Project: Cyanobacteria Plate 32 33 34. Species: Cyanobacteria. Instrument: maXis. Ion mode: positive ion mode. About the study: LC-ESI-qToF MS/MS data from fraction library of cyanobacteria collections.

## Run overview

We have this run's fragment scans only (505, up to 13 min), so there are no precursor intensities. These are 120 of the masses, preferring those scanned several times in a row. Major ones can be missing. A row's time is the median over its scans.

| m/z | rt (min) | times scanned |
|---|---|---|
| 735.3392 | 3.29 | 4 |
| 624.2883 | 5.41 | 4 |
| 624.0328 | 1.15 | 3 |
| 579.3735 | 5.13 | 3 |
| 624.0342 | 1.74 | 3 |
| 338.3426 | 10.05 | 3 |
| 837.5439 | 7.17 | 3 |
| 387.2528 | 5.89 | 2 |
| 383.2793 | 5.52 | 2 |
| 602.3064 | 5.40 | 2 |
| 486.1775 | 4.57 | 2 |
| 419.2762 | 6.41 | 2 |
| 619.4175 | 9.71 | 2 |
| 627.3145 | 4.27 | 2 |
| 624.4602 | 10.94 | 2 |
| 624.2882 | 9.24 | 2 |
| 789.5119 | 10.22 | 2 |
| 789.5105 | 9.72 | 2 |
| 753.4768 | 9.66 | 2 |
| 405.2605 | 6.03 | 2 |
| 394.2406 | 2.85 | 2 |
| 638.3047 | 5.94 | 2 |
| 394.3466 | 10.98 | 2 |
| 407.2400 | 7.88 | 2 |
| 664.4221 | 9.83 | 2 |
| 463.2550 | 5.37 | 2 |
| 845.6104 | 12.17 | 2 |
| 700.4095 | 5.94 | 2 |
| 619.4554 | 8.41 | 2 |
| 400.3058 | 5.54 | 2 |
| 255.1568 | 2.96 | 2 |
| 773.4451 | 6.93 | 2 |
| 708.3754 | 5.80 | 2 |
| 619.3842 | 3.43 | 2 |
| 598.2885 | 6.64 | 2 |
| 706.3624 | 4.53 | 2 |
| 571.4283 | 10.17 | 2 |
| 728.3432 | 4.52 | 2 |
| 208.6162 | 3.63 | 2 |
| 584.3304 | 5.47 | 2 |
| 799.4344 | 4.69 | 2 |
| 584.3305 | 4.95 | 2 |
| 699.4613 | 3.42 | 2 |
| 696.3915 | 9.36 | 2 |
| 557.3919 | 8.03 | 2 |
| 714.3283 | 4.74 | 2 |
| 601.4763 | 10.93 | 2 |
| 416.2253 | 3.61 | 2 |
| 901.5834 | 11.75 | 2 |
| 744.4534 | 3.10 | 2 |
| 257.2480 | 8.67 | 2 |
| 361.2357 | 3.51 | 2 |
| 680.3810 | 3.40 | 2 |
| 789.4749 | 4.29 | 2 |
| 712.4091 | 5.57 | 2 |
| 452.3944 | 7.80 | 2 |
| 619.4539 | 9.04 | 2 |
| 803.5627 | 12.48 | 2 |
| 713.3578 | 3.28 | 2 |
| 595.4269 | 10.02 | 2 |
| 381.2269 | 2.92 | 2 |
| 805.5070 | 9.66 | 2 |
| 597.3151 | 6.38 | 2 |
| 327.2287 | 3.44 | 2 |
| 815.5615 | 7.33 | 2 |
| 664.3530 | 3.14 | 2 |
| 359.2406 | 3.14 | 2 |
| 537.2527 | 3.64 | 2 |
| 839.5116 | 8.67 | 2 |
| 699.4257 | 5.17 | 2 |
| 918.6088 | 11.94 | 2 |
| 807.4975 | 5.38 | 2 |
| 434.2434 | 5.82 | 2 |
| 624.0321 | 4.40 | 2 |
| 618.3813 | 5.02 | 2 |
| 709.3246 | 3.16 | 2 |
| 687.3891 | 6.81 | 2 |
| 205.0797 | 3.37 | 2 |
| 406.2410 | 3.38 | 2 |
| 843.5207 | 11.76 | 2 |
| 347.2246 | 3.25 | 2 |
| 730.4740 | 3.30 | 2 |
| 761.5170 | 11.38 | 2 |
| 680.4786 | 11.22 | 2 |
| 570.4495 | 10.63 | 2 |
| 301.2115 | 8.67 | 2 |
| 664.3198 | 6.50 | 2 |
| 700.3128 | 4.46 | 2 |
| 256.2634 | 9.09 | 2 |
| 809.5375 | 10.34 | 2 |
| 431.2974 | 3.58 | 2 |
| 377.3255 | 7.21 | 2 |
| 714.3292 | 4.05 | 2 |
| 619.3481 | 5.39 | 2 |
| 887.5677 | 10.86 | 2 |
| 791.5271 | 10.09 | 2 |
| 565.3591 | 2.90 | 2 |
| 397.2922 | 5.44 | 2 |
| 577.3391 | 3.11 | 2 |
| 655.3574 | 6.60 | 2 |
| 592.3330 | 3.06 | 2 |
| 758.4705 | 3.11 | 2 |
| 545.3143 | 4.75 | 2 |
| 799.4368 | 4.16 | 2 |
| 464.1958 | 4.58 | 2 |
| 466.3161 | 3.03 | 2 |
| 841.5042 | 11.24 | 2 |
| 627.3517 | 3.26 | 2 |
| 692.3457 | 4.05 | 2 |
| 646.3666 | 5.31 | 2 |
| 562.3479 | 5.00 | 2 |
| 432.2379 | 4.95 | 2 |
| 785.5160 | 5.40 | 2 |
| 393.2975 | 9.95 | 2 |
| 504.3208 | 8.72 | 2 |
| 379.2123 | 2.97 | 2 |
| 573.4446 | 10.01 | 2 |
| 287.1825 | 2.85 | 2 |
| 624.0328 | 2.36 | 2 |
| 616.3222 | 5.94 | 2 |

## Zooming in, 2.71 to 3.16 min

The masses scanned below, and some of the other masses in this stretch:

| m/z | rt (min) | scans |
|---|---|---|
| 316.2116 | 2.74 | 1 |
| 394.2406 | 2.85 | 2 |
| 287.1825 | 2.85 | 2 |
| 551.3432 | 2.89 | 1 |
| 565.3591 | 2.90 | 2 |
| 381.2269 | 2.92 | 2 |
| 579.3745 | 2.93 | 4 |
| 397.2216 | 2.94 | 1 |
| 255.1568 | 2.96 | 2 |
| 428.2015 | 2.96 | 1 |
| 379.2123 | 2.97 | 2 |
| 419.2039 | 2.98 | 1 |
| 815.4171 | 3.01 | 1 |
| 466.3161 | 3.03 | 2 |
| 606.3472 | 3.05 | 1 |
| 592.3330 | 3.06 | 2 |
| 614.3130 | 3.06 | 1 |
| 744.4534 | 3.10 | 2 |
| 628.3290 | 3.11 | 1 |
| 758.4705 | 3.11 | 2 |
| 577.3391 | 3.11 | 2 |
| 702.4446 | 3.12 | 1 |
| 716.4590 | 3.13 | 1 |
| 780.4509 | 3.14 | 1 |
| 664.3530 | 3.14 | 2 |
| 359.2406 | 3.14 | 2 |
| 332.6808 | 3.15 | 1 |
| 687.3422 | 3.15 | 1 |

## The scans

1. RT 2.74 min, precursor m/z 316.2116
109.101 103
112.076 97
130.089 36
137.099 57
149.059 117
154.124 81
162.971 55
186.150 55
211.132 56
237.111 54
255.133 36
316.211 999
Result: Best ion formula, uncertain: C16H30NO5+. Estimated probability 0.51.
Candidates for C16H29NO5 [M+H]+, with the chance of each:
CC(C)COC(C)OC(=O)NCC1(CC(=O)O)CCCCC1: 0.12
something else: 0.88
Peaks:
109.101 = C8H13+
112.076 = C6H10NO+
149.059 = C9H9O2+
154.124 = C9H16NO+
211.132 = C12H19O3+
316.211 = C16H30NO5+ precursor

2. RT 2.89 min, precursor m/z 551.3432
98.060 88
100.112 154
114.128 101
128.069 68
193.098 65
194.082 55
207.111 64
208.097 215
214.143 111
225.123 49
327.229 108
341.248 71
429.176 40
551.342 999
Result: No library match. No formula scored well. Fragments with one fitting formula: 114.128 C7H16N+, 100.112 C6H14N+.

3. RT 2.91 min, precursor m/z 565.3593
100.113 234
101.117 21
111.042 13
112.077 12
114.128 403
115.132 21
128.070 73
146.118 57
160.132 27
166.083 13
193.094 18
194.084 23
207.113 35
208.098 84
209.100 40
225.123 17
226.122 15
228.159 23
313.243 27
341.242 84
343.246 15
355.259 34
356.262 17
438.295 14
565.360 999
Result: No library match. No formula scored well. Fragments with one fitting formula: 114.128 C7H16N+, 100.113 C6H14N+.

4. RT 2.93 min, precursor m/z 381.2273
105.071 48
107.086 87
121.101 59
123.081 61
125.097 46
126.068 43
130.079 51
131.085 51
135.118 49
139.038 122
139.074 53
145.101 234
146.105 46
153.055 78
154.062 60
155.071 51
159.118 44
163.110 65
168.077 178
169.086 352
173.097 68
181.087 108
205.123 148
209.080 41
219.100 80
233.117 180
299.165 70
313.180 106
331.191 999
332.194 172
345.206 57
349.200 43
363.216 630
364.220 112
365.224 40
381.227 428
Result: Likely formula C21H32O6 ([M+H]+, ion C21H33O6+). Estimated probability 0.93.
Peaks:
105.071 = C8H9+
107.086 = C8H11+
121.101 = C9H13+
123.081 = C8H11O+
131.085 = C10H11+
139.038 = C7H7O3+
139.074 = C8H11O2+
145.101 = C11H13+
153.055 = C8H9O3+
155.071 = C8H11O3+
159.118 = C12H15+
168.077 = C9H12O3+•
169.086 = C9H13O3+
173.097 = C12H13O+
181.087 = C10H13O3+
205.123 = C13H17O2+
209.080 = C11H13O4+
233.117 = C14H17O3+
299.165 = C19H23O3+
313.180 = C20H25O3+
331.191 = C20H27O4+
345.206 = C21H29O4+
349.200 = C20H29O5+
363.216 = C21H31O5+
381.227 = C21H33O6+ precursor

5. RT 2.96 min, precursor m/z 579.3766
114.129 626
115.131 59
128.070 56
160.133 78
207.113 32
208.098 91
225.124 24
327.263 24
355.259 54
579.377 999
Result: Likely formula C30H50N4O7 ([M+H]+, ion C30H51N4O7+).

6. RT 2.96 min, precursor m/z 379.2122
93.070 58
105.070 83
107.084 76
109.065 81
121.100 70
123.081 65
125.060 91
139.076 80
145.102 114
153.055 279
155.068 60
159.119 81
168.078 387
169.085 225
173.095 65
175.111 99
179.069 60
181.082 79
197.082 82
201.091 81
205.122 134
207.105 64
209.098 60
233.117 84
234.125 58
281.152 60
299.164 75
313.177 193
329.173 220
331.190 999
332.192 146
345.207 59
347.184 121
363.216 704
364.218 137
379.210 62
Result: Likely formula C21H30O6 ([M+H]+, ion C21H31O6+). Estimated probability 0.73.
Peaks:
93.070 = C7H9+
105.070 = C8H9+
109.065 = C7H9O+
121.100 = C9H13+
123.081 = C8H11O+
125.060 = C7H9O2+
139.076 = C8H11O2+
145.102 = C11H13+
153.055 = C8H9O3+
168.078 = C9H12O3+•
169.085 = C9H13O3+
173.095 = C12H13O+
175.111 = C12H15O+
179.069 = C10H11O3+
201.091 = C13H13O2+
205.122 = C13H17O2+
233.117 = C14H17O3+
281.152 = C19H21O2+
299.164 = C19H23O3+
329.173 = C20H25O4+
331.190 = C20H27O4+
347.184 = C20H27O5+
379.210 = C21H31O6+ precursor

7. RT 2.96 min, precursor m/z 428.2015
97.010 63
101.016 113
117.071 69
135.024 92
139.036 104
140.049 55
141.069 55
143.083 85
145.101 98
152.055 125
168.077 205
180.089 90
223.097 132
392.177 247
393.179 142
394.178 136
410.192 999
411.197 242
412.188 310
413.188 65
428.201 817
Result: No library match. No formula scored well. Neutral losses: H2O to 410.192. Fragments with one fitting formula: 145.101 C11H13+, 141.069 C11H9+, 117.071 C9H9+.

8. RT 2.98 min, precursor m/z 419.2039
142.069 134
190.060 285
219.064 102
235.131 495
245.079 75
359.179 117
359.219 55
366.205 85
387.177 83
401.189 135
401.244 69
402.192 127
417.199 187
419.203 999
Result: Best ion formula, uncertain: C21H32NaO7+. Estimated probability 0.61.
Peaks:
190.060 = C9H11NaO3+•
235.131 = C12H20NaO3+
245.079 = C12H14NaO4+
366.205 = C20H30O6+•
387.177 = C20H28NaO6+

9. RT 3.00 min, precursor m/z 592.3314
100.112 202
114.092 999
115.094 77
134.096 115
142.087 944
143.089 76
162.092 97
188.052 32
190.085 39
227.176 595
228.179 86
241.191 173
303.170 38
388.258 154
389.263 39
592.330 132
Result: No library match. No formula scored well. Fragments with one fitting formula: 142.087 C7H12NO2+, 134.096 C9H12N+, 114.092 C6H12NO+, 100.112 C6H14N+.

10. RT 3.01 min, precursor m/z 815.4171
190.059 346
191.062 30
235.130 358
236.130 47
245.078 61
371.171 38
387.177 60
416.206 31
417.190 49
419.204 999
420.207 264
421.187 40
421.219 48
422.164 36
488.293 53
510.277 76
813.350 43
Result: Best ion formula, uncertain: C42H64NaO14+. This ion alone may not settle the call. Estimated probability 0.66.
Peaks:
190.059 = C9H11NaO3+•
235.130 = C12H20NaO3+
245.078 = C12H14NaO4+
387.177 = C20H28NaO6+

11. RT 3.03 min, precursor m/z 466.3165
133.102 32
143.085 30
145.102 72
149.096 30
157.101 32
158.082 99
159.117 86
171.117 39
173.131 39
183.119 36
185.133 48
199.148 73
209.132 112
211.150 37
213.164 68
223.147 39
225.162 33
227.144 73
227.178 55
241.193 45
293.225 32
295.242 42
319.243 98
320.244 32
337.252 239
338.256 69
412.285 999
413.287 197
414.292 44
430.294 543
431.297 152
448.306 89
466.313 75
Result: Level 2: glycocholic acid | C26H43NO6 | [M+H]+ | CC(CCC(=O)NCC(=O)O)C1CCC2C3C(O)CC4CC(O)CCC4(C)C3CC(O)C12C.
Peaks:
157.101 = C12H13+
158.082 = C7H12NO3+
159.117 = C12H15+
171.117 = C13H15+
185.133 = C14H17+
199.148 = C15H19+
209.132 = C16H17+
213.164 = C16H21+
223.147 = C17H19+
225.162 = C17H21+
227.144 = C16H19O+
319.243 = C24H31+
337.252 = C24H33O+
412.285 = C26H38NO3+
430.294 = C26H40NO4+
448.306 = C26H42NO5+
466.313 = C26H44NO6+ precursor

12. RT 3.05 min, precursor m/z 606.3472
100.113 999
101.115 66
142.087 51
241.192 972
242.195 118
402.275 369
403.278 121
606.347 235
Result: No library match. No formula scored well. Fragments with one fitting formula: 142.087 C7H12NO2+, 100.113 C6H14N+.

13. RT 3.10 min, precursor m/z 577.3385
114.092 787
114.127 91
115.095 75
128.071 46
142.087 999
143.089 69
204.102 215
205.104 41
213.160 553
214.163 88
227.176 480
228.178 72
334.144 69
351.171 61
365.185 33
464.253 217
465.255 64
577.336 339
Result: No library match. No formula scored well. Fragments with one fitting formula: 142.087 C7H12NO2+, 114.127 C7H16N+, 114.092 C6H12NO+.

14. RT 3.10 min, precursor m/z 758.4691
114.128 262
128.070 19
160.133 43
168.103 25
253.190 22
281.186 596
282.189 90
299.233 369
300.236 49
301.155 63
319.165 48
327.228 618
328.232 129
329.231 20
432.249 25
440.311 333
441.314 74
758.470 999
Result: Best ion formula, uncertain: C40H64N5O9+. Estimated probability 0.51.
Peaks:
114.128 = C7H16N+
160.133 = C8H18NO2+
168.103 = C9H14NO2+
281.186 = C15H25N2O3+
299.233 = C16H31N2O3+
301.155 = C17H21N2O3+
319.165 = C17H23N2O4+
327.228 = C17H31N2O4+
440.311 = C23H42N3O5+
758.470 = C40H64N5O9+ precursor

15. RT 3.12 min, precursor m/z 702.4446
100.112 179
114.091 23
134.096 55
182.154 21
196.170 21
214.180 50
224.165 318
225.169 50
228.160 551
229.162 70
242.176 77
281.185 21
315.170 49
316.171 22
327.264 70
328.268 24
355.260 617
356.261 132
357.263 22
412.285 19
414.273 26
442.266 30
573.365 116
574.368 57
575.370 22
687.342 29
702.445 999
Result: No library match. No formula scored well. Fragments with one fitting formula: 134.096 C9H12N+, 100.112 C6H14N+.

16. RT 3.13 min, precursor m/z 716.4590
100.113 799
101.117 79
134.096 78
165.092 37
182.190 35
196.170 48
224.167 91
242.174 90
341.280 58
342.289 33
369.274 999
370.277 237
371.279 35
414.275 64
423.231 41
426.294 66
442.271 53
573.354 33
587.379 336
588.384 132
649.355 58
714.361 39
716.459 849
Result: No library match. No formula scored well. Fragments with one fitting formula: 134.096 C9H12N+, 100.113 C6H14N+.

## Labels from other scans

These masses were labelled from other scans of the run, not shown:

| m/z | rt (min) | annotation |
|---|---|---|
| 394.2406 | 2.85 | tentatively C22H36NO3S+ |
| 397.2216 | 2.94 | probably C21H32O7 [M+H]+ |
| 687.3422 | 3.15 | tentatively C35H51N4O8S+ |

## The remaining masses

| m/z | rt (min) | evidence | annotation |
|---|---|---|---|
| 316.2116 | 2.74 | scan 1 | tentatively C16H30NO5+ |
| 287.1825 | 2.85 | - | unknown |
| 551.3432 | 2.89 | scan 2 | unknown |
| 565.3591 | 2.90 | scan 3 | unknown |
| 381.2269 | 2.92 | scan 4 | probably C21H32O6 [M+H]+ |
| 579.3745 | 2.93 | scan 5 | probably C30H50N4O7 [M+H]+ |
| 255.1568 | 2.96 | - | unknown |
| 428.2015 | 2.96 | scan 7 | unknown |
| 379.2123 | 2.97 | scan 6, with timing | probably [M+H-H2O]+ of the molecule that gives 397.2216 (C21H32O7) |
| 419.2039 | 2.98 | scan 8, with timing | probably [M+Na]+ of the molecule that gives 397.2216 (C21H32O7) |
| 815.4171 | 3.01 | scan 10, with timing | probably [2M+Na]+ of the molecule that gives 397.2216 (C21H32O7) |
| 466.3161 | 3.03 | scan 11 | putatively glycocholic acid, C26H43NO6 [M+H]+ |
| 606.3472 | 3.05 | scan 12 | unknown |
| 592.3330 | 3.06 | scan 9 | unknown |
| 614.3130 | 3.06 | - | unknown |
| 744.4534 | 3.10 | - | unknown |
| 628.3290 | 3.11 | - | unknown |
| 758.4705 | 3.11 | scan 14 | tentatively C40H64N5O9+ |
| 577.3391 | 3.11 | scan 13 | unknown |
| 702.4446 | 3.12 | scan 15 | unknown |
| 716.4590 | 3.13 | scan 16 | unknown |
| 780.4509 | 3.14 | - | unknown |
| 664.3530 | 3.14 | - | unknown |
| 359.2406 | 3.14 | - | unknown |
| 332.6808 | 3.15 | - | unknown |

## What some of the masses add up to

- At 2.94 min, 4 masses probably come from one molecule, C21H32O7: 397.2216 [M+H]+, 419.2039 [M+Na]+, 379.2123 [M+H-H2O]+ and 815.4171 [2M+Na]+.